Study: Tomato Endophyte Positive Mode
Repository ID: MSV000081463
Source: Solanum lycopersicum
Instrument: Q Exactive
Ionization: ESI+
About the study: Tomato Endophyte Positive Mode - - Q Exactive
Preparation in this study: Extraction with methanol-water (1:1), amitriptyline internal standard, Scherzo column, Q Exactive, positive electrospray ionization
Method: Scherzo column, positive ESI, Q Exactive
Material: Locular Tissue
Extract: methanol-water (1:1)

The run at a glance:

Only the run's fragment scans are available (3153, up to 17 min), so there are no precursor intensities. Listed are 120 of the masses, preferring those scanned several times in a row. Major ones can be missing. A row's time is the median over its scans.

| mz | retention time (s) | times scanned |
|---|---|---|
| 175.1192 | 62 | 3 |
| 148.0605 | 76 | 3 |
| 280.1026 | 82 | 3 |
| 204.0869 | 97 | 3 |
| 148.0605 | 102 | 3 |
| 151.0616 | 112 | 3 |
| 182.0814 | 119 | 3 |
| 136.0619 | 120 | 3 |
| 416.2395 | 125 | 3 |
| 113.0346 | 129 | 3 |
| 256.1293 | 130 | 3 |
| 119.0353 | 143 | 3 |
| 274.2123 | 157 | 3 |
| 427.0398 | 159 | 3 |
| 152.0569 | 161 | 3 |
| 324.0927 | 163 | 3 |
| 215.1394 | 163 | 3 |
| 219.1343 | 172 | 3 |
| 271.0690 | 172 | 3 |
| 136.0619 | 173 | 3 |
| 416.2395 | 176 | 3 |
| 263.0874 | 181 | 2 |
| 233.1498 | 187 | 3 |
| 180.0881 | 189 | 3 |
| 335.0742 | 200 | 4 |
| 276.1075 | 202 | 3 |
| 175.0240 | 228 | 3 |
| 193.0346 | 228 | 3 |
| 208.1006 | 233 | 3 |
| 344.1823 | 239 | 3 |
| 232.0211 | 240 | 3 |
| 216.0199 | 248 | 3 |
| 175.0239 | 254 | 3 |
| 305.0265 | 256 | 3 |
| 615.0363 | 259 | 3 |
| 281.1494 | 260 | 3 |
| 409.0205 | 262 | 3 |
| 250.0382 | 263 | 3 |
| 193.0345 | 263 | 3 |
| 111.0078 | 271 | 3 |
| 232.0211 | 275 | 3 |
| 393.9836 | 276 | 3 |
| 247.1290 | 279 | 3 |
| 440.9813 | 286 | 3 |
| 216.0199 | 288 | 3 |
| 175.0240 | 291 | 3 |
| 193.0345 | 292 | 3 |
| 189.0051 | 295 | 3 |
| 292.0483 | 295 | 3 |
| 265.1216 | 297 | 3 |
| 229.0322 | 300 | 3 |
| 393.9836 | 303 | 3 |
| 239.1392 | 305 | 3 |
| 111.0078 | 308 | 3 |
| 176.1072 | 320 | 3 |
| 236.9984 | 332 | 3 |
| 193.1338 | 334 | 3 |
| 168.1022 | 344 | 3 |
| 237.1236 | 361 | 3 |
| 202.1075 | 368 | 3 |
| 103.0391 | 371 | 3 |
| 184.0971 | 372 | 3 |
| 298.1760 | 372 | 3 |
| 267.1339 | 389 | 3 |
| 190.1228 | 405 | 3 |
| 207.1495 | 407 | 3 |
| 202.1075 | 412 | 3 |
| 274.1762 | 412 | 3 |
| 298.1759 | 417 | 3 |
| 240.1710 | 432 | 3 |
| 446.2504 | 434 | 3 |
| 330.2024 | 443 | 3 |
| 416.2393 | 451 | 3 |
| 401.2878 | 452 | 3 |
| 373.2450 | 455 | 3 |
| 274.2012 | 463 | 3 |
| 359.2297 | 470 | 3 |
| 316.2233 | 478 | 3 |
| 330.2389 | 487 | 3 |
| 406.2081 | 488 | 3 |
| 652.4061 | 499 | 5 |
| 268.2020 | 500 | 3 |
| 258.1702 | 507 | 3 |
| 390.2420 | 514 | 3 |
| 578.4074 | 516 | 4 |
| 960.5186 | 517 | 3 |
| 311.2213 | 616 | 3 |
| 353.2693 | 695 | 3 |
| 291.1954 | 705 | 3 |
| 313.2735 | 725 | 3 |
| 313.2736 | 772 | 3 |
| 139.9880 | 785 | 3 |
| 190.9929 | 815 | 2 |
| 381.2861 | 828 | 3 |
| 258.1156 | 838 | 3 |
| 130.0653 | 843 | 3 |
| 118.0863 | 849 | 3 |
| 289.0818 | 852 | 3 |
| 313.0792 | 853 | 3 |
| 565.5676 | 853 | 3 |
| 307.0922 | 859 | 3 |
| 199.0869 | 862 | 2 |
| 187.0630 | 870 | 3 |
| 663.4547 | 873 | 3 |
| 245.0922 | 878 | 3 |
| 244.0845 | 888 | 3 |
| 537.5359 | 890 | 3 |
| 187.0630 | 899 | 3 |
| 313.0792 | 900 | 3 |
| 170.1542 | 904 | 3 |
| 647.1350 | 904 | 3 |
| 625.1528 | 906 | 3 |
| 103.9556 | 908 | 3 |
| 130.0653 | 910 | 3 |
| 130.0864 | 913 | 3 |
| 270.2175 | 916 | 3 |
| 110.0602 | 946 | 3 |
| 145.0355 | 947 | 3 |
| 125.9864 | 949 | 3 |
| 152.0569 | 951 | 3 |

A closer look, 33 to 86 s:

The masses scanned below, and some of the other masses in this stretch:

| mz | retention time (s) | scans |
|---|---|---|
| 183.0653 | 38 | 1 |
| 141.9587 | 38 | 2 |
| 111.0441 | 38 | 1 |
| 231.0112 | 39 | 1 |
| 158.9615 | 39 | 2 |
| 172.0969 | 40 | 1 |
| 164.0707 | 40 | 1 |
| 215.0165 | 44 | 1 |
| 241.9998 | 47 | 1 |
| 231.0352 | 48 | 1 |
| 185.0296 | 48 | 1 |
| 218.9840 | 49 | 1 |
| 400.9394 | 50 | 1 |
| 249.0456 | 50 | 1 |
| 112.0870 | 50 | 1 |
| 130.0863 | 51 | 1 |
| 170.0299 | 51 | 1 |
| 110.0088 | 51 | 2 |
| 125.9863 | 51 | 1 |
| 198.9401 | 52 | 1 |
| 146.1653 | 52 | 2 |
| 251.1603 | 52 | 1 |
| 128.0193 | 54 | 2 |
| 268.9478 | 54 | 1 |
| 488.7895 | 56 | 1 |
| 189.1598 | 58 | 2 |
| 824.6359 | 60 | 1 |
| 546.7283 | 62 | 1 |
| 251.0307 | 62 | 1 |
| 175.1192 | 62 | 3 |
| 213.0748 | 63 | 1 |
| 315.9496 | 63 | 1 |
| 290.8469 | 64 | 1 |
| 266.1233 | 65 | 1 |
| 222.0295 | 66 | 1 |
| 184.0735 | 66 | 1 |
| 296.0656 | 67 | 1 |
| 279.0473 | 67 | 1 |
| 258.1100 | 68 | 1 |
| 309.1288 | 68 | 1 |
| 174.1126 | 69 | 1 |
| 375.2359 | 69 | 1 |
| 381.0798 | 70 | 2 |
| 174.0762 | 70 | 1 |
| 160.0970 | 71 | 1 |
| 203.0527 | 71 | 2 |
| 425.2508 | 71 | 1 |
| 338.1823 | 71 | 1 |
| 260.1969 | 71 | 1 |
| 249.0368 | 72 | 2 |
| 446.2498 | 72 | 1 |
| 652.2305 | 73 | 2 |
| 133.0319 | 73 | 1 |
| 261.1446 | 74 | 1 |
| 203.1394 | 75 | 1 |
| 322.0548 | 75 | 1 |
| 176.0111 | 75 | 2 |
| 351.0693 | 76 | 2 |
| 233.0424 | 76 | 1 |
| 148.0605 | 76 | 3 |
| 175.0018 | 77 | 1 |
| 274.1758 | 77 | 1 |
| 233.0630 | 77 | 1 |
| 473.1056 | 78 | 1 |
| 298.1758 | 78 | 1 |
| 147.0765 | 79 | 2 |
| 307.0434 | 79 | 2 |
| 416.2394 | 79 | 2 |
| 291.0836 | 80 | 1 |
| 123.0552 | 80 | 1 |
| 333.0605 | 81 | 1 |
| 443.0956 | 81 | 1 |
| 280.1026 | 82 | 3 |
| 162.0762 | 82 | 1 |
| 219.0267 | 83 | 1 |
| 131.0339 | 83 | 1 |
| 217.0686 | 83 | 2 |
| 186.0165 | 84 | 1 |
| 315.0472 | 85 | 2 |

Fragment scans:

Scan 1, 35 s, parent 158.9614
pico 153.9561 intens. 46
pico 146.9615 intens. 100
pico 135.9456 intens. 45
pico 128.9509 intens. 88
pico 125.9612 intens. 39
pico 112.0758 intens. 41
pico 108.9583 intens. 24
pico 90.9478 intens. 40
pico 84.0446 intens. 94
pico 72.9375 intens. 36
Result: Reads as salt cluster ion.

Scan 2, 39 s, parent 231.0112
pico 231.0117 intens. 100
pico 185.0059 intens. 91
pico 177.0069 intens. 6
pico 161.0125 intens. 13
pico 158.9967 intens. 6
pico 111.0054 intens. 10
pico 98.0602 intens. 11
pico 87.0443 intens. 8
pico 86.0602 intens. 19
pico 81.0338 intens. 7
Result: [M+Na]+ of C6H8O8; best candidate, uncertain: Hydroxycitric acid, O=C(O)CC(O)(C(=O)O)C(O)C(=O)O. Likely class: Carboxylic acids and derivatives.
Assigned peaks: 111.0054: C3H4NaO3+; 185.0059: C5H6NaO6+ (loss of CH2O2); 231.0117: C6H8NaO8+ precursor
Chance of each structure for C6H8O8 [M+Na]+: 59% Hydroxycitric acid, O=C(O)CC(O)(C(=O)O)C(O)C(=O)O; 4% (2,3-diformyloxy-2,3-dihydroxypropyl) formate, O=COCC(O)(OC=O)C(O)OC=O; 37% not listed

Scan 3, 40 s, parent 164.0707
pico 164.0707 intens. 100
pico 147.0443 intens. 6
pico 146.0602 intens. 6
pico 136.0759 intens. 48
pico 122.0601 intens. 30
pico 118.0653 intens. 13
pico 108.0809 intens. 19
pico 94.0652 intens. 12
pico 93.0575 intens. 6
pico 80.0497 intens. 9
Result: Ion formula C9H10NO2+; adduct and structure open.
Assigned peaks: 80.0497: C5H6N+ (loss of C4H4O2); 93.0575: C6H7N+•; 94.0652: C6H8N+ (loss of C3H2O2); 108.0809: C7H10N+ (loss of C2O2); 118.0653: C8H8N+ (loss of CH2O2); 122.0601: C7H8NO+ (loss of C2H2O); 136.0759: C8H10NO+ (loss of CO); 146.0602: C9H8NO+ (loss of H2O); 147.0443: C9H7O2+ (loss of NH3); 164.0707: C9H10NO2+ precursor

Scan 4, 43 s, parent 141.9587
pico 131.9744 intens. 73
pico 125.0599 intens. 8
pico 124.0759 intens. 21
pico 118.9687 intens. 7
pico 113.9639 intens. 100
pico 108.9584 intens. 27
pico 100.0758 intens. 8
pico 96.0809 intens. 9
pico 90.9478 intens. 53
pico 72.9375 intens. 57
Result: Reads as inorganic or metal-containing ion.

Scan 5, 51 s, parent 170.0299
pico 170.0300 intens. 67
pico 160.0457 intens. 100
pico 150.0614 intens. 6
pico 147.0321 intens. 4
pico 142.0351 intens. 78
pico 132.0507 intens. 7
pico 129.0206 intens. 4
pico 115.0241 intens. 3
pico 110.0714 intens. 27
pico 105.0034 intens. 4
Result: Mass differences fit CO to 142.0351. No formula scored well. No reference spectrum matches.

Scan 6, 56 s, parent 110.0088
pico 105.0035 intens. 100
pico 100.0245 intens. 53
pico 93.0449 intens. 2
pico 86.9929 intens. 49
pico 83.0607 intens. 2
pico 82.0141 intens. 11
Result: Likely magnesium adduct ion: MgC3H4NO2+.

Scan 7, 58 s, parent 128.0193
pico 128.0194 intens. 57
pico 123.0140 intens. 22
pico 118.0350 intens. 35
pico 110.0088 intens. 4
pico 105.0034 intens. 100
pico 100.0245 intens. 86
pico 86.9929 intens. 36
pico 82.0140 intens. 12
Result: Likely magnesium adduct ion: MgC3H6NO3+.

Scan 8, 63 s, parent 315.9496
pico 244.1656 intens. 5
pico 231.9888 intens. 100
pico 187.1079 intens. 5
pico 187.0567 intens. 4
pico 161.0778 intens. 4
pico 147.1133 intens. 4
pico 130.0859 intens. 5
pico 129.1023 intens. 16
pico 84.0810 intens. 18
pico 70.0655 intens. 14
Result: Small ions: 84.0810 C5H10N+, 70.0655 C4H8N+. Often a marker: 84.0810 (lysine or pipecolate immonium); isomers are possible. No formula scored well. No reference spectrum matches.

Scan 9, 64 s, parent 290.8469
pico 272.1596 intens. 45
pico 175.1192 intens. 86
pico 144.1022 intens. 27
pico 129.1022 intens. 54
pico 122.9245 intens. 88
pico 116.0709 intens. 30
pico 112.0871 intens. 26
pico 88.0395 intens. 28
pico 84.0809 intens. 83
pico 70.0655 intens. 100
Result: Small ions: 88.0395 C3H6NO2+, 84.0809 C5H10N+, 70.0655 C4H8N+. Often a marker: 84.0809 (lysine or pipecolate immonium), 70.0655 (proline immonium); isomers are possible. No formula scored well. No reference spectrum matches.

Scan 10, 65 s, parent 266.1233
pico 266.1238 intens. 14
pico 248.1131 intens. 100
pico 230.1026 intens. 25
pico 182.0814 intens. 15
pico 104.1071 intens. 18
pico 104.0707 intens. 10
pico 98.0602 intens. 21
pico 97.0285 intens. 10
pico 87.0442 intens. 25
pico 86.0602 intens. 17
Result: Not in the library, but it fragments like a known compound (O=CC(NCC(O)C(O)CO)C(O)C(O)C(O)CO) offset by -18.0106 = -H2O. Ion formula C10H20NO7+. The formula is firmer than the structure.
Assigned peaks: 86.0602: C4H8NO+; 87.0442: C4H7O2+; 97.0285: C5H5O2+; 98.0602: C5H8NO+; 104.0707: C4H10NO2+; 182.0814: C9H12NO3+; 230.1026: C10H16NO5+ (loss of 2 H2O); 248.1131: C10H18NO6+ (loss of H2O); 266.1238: C10H20NO7+ precursor

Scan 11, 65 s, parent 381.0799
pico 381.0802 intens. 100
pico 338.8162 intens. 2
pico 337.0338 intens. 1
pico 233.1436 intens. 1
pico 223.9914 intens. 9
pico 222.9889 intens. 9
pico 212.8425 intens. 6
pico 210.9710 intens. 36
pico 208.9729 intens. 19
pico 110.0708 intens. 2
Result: Small ions: 110.0708 C5H8N3+. Tentative formulas, best first: C14H17N6O3S2+, score 0.18. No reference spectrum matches.

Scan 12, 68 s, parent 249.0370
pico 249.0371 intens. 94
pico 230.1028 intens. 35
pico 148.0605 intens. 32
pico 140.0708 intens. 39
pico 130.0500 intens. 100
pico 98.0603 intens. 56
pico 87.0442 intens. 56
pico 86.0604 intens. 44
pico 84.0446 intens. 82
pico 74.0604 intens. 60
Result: Small ions: 130.0500 C5H8NO3+, 98.0603 C5H8NO+, 87.0442 C4H7O2+, 86.0604 C4H8NO+, 84.0446 C4H6NO+, 74.0604 C3H8NO+. Often a marker: 84.0446 (glutamate or glutamine fragment); isomers are possible. Tentative formulas, best first: C8H13N2O3S2+, score 0.09. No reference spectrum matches.

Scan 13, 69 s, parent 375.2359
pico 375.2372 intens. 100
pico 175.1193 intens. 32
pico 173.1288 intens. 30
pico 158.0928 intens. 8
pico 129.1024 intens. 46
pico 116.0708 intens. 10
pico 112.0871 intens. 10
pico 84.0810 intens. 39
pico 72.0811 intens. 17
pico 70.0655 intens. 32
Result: Tentatively threonylvalylarginine, CC(C)C(NC(=O)C(N)C(C)O)C(=O)NC(CCCN=C(N)N)C(=O)O or a related isomer (C15H30N6O5, [M+H]+). Likely class: Polypeptides.
Assigned peaks: 70.0655: C4H8N+; 72.0811: C4H10N+; 84.0810: C5H10N+; 112.0871: C5H10N3+; 116.0708: C5H10NO2+; 129.1024: C6H13N2O+; 158.0928: C6H12N3O2+; 173.1288: C8H17N2O2+; 175.1193: C6H15N4O2+; 375.2372: C15H31N6O5+ precursor
Chance of each structure for C15H30N6O5 [M+H]+: 39% threonylvalylarginine, CC(C)C(NC(=O)C(N)C(C)O)C(=O)NC(CCCN=C(N)N)C(=O)O; 61% not listed

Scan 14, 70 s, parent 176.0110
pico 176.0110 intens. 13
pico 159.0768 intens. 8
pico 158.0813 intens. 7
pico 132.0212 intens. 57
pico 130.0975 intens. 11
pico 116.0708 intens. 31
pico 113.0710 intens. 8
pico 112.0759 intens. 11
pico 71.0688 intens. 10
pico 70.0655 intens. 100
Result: Mass differences fit CO2 to 132.0212. No formula scored well. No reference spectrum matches.

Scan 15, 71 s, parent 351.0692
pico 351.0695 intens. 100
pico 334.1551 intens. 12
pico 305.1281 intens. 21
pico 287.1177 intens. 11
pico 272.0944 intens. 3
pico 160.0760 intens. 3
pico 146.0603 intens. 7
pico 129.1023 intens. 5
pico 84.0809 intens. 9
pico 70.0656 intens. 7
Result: Small ions: 129.1023 C6H13N2O+, 84.0809 C5H10N+, 70.0656 C4H8N+. Often a marker: 84.0809 (lysine or pipecolate immonium), 70.0656 (proline immonium); isomers are possible. No formula scored well. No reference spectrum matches.

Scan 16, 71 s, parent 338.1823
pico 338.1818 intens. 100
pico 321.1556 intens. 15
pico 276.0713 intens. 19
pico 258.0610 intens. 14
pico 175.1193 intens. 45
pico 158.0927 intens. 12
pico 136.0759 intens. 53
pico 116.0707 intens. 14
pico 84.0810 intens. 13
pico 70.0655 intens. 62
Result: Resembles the [M+H]+ spectrum of 2-(2-amino-3-phenylpropanamido)-5-carbamimidamidopentanoic acid (N=C(N)NCCCC(NC(=O)C(N)Cc1ccccc1)C(=O)O, m/z 322.1874); the precursor differs by +O. Formula C15H23N5O4, [M+H]+. Treat the relationship as a lead only.
Assigned peaks: 70.0655: C4H8N+; 116.0707: C5H10NO2+; 136.0759: C8H10NO+; 158.0927: C6H12N3O2+; 175.1193: C6H15N4O2+; 321.1556: C15H21N4O4+ (loss of NH3); 338.1818: C15H24N5O4+ precursor

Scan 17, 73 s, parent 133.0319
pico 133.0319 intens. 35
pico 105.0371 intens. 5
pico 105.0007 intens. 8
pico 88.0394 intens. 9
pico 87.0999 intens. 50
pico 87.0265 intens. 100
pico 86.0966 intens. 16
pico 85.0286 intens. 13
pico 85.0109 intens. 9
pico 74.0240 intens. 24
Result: Mass differences fit CH2O2 to 87.0265, CH4S to 85.0286. Small ions: 85.0286 C4H5O2+. No formula scored well. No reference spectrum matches.

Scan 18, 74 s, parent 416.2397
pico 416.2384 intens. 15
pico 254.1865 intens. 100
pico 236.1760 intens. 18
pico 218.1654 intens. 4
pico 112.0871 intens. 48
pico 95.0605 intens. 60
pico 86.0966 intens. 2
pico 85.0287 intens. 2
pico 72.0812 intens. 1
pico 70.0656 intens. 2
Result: C19H34N3O7+; most likely C19H33N3O7 as [M+H]+. No structure assigned.
Assigned peaks: 95.0605: C5H7N2+; 112.0871: C5H10N3+; 236.1760: C13H22N3O+; 254.1865: C13H24N3O2+; 416.2384: C19H34N3O7+ precursor

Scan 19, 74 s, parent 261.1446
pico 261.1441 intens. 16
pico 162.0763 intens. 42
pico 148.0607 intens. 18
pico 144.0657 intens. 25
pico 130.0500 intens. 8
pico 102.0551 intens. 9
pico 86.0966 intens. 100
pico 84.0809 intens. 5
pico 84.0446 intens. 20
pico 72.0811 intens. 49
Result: C11H21N2O5+; most likely C11H20N2O5 as [M+H]+. No structure assigned. Likely class: Carboxylic acids and derivatives.
Assigned peaks: 72.0811: C4H10N+; 84.0446: C4H6NO+; 84.0809: C5H10N+; 86.0966: C5H12N+; 102.0551: C4H8NO2+; 130.0500: C5H8NO3+; 144.0657: C6H10NO3+; 148.0607: C5H10NO4+; 162.0763: C6H12NO4+ (loss of C5H9NO); 261.1441: C11H21N2O5+ precursor

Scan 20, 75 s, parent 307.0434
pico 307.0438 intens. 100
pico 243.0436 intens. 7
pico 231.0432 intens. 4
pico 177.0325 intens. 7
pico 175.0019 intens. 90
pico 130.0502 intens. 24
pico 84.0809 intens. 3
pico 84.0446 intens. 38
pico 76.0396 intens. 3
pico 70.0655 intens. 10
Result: Mass differences fit C5H8O4 to 175.0019. Small ions: 130.0502 C5H8NO3+, 84.0446 C4H6NO+, 70.0655 C4H8N+. Often a marker: 84.0446 (glutamate or glutamine fragment); isomers are possible. No formula scored well. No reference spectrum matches.

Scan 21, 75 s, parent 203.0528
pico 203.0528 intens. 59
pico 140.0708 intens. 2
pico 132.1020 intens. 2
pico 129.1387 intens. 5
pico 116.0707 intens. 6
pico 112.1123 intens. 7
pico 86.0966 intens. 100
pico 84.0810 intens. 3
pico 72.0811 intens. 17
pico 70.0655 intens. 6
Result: No formula scored well. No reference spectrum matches.

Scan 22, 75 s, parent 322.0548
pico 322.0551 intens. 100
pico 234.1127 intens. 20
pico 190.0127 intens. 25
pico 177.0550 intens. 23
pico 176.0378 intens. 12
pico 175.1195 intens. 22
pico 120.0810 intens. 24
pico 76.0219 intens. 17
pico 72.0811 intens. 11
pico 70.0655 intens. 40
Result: Tentatively Guanosine, Nc1nc2c(ncn2C2OC(CO)C(O)C2O)c(=O)[nH]1 or a related isomer (C10H13N5O5, [M+K]+). Another ion of the same compound would help confirm this.
Assigned peaks: 70.0655: C4H8N+; 72.0811: C4H10N+; 120.0810: C8H10N+; 190.0127: C5H5KN5O+; 322.0551: C10H13KN5O5+ precursor

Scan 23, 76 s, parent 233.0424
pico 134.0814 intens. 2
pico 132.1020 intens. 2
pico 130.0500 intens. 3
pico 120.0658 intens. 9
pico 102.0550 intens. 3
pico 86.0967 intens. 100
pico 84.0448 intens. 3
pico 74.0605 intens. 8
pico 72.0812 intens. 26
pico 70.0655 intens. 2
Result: Small ions: 74.0605 C3H8NO+, 72.0812 C4H10N+. No formula scored well. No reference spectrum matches.

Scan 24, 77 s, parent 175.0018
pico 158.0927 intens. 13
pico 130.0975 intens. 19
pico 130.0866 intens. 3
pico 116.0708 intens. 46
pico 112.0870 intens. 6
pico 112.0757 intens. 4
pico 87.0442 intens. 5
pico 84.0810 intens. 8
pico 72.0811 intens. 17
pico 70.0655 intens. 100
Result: Tentative composition C5H4KN4O+. Another ion of the same compound would help confirm this. Some main peaks are unassigned, so the spectrum may be mixed.

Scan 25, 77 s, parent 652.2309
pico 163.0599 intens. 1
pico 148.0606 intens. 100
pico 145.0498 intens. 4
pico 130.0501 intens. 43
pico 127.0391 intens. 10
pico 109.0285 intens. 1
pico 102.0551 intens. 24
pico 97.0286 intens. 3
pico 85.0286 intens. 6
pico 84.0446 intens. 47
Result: Small ions: 130.0501 C5H8NO3+, 127.0391 C6H7O3+, 102.0551 C4H8NO2+, 85.0286 C4H5O2+, 84.0446 C4H6NO+. Often a marker: 84.0446 (glutamate or glutamine fragment); isomers are possible. No formula scored well. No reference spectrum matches.

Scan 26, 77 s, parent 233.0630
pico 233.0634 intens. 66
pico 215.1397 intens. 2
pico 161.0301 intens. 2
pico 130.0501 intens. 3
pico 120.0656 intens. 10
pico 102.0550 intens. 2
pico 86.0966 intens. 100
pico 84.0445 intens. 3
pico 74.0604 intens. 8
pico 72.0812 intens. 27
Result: Small ions: 74.0604 C3H8NO+. No formula scored well. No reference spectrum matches.

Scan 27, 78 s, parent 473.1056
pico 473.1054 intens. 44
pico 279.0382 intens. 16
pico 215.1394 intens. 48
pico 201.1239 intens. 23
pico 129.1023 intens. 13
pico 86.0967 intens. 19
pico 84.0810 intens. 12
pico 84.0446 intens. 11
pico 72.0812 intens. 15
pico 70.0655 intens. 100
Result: Small ions: 129.1023 C6H13N2O+, 86.0967 C5H12N+, 84.0810 C5H10N+, 84.0446 C4H6NO+, 72.0812 C4H10N+, 70.0655 C4H8N+. Often a marker: 86.0967 (leucine or isoleucine immonium), 70.0655 (proline immonium); isomers are possible. No formula scored well. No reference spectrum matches.

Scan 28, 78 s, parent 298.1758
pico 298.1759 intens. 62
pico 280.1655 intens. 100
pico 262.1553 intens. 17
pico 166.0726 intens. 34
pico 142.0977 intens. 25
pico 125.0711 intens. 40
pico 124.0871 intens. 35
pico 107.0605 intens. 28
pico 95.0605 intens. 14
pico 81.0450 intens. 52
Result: C14H24N3O4+; most likely C14H23N3O4 as [M+H]+. No structure assigned.
Assigned peaks: 81.0450: C4H5N2+; 95.0605: C5H7N2+; 107.0605: C6H7N2+; 124.0871: C6H10N3+; 125.0711: C6H9N2O+; 142.0977: C6H12N3O+; 262.1553: C14H20N3O2+ (loss of 2 H2O); 280.1655: C14H22N3O3+ (loss of H2O); 298.1759: C14H24N3O4+ precursor
Chance of each structure for C14H23N3O4 [M+H]+: 17% O=C(O)CCCCCCC(=O)NC(CO)Cc1cnc[nH]1 (in silico); 83% not listed

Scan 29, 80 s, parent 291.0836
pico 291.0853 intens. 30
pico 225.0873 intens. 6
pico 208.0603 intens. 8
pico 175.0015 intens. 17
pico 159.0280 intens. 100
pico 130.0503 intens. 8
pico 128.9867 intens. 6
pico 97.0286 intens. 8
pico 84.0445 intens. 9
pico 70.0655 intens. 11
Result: Small ions: 130.0503 C5H8NO3+, 97.0286 C5H5O2+, 84.0445 C4H6NO+, 70.0655 C4H8N+. No formula scored well. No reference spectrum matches.

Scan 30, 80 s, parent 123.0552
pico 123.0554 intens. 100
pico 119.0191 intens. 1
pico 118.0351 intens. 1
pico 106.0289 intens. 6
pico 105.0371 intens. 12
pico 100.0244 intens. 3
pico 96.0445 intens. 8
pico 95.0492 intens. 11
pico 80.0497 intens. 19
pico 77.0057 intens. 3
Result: Nicotinamide, NC(=O)c1cccnc1; C6H6N2O, [M+H]+. No standard was run. Likely class: Pyridines and derivatives.
Assigned peaks: 80.0497: C5H6N+ (loss of HNCO); 96.0445: C5H6NO+ (loss of HCN); 106.0289: C6H4NO+ (loss of NH3); 123.0554: C6H7N2O+ precursor
Chance of each structure for C6H6N2O [M+H]+: 93% Nicotinamide, NC(=O)c1cccnc1; 7% not listed

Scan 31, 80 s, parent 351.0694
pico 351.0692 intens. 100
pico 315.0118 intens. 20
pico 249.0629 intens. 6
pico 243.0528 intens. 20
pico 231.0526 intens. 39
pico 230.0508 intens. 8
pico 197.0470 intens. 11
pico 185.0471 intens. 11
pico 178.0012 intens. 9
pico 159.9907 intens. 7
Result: Reads as metal adduct ion.

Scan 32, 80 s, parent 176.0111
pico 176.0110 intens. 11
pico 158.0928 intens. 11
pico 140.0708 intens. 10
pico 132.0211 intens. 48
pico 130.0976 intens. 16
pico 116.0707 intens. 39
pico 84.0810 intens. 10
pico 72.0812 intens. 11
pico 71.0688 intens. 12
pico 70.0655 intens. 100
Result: Tentative composition C7H7KNO2+. Another ion of the same compound would help confirm this. Some main peaks are unassigned, so the spectrum may be mixed.

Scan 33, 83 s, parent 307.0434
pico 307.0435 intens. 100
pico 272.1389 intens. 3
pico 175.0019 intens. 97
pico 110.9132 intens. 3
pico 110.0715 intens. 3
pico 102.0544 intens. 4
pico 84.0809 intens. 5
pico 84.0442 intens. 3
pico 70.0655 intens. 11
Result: Mass differences fit C5H8O4 to 175.0019. Small ions: 70.0655 C4H8N+. No formula scored well. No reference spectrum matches.

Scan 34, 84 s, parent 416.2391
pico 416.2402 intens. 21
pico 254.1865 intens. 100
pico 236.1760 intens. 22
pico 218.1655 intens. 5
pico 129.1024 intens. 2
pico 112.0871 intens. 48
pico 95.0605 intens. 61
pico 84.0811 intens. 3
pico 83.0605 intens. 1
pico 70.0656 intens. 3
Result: C19H34N3O7+; most likely C19H33N3O7 as [M+H]+. No structure assigned.
Assigned peaks: 95.0605: C5H7N2+; 112.0871: C5H10N3+; 218.1655: C13H20N3+; 236.1760: C13H22N3O+; 254.1865: C13H24N3O2+; 416.2402: C19H34N3O7+ precursor

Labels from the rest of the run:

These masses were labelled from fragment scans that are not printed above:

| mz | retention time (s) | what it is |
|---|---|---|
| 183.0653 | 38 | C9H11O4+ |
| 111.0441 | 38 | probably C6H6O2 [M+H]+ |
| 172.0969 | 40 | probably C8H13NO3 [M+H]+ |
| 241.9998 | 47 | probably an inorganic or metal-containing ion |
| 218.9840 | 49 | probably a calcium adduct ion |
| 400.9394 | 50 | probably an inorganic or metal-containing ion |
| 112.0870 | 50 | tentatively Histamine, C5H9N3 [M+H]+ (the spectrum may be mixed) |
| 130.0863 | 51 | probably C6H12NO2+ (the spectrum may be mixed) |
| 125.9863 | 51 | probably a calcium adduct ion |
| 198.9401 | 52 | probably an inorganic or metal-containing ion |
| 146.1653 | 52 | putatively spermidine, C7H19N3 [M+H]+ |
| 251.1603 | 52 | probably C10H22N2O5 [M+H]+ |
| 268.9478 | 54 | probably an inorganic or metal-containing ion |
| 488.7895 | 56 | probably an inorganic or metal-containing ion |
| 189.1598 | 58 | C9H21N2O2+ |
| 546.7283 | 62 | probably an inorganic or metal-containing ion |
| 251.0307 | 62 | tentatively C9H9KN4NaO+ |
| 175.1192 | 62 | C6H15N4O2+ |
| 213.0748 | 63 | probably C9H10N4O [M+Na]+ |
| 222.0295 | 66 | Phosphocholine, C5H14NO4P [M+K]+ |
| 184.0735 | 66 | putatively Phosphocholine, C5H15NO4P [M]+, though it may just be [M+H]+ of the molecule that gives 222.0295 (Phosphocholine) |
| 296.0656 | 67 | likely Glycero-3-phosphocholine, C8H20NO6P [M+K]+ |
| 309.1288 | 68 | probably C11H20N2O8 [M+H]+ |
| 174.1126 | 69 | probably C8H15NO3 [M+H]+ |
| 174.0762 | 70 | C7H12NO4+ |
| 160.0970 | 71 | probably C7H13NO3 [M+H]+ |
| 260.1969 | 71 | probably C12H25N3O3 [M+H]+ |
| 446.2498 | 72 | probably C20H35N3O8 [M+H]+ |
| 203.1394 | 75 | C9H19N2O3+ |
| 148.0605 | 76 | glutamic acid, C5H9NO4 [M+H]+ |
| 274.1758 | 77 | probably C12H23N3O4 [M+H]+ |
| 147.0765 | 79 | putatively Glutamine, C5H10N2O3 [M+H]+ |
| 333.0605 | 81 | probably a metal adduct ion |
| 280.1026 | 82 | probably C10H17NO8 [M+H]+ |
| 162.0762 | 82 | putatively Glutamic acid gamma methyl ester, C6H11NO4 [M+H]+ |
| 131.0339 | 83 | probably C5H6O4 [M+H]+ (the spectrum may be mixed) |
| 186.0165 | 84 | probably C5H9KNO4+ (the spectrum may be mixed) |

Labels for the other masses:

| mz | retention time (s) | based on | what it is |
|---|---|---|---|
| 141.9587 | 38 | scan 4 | probably an inorganic or metal-containing ion |
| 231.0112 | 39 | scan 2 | tentatively Hydroxycitric acid, C6H8O8 [M+Na]+ |
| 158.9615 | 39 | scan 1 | probably a salt cluster ion |
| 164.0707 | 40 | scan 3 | C9H10NO2+ |
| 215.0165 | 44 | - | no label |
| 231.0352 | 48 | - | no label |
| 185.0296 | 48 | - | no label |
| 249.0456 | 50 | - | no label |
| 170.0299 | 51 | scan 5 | no label |
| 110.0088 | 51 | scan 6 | probably a magnesium adduct ion |
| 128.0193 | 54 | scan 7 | probably a magnesium adduct ion |
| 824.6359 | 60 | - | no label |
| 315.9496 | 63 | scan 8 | no label |
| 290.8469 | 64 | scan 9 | no label |
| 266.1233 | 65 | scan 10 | C10H20NO7+ |
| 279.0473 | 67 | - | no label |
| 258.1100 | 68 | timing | probably [M+H]+ of the molecule that gives 296.0656 (likely Glycero-3-phosphocholine) |
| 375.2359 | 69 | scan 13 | tentatively threonylvalylarginine or an isomer, C15H30N6O5 [M+H]+ |
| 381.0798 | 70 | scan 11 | no label |
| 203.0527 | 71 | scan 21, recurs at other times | no label (perhaps background, or a peak's tail) |
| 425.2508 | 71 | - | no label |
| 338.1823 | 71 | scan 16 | probably C15H23N5O4 [M+H]+ |
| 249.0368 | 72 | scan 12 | no label |
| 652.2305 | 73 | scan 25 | no label |
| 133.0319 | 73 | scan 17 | no label |
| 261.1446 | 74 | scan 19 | probably C11H20N2O5 [M+H]+ |
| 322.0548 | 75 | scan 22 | tentatively Guanosine or an isomer, C10H13N5O5 [M+K]+ |
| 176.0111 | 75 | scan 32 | tentatively C7H7KNO2+ (the spectrum may be mixed) |
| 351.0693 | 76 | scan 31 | probably a metal adduct ion |
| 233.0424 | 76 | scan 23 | no label |
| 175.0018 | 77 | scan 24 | tentatively C5H4KN4O+ (the spectrum may be mixed) |
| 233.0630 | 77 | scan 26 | no label |
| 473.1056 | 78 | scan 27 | no label |
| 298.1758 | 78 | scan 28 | probably C14H23N3O4 [M+H]+ |
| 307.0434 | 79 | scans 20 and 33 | no label |
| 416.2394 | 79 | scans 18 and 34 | probably C19H33N3O7 [M+H]+ |
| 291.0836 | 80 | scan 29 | no label |
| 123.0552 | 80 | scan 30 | Nicotinamide, C6H6N2O [M+H]+ |
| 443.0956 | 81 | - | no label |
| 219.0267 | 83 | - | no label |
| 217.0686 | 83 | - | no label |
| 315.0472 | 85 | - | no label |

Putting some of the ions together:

- At 67 s, 2 masses probably come from one molecule, likely Glycero-3-phosphocholine (C8H20NO6P): 296.0656 [M+K]+ and 258.1100 [M+H]+.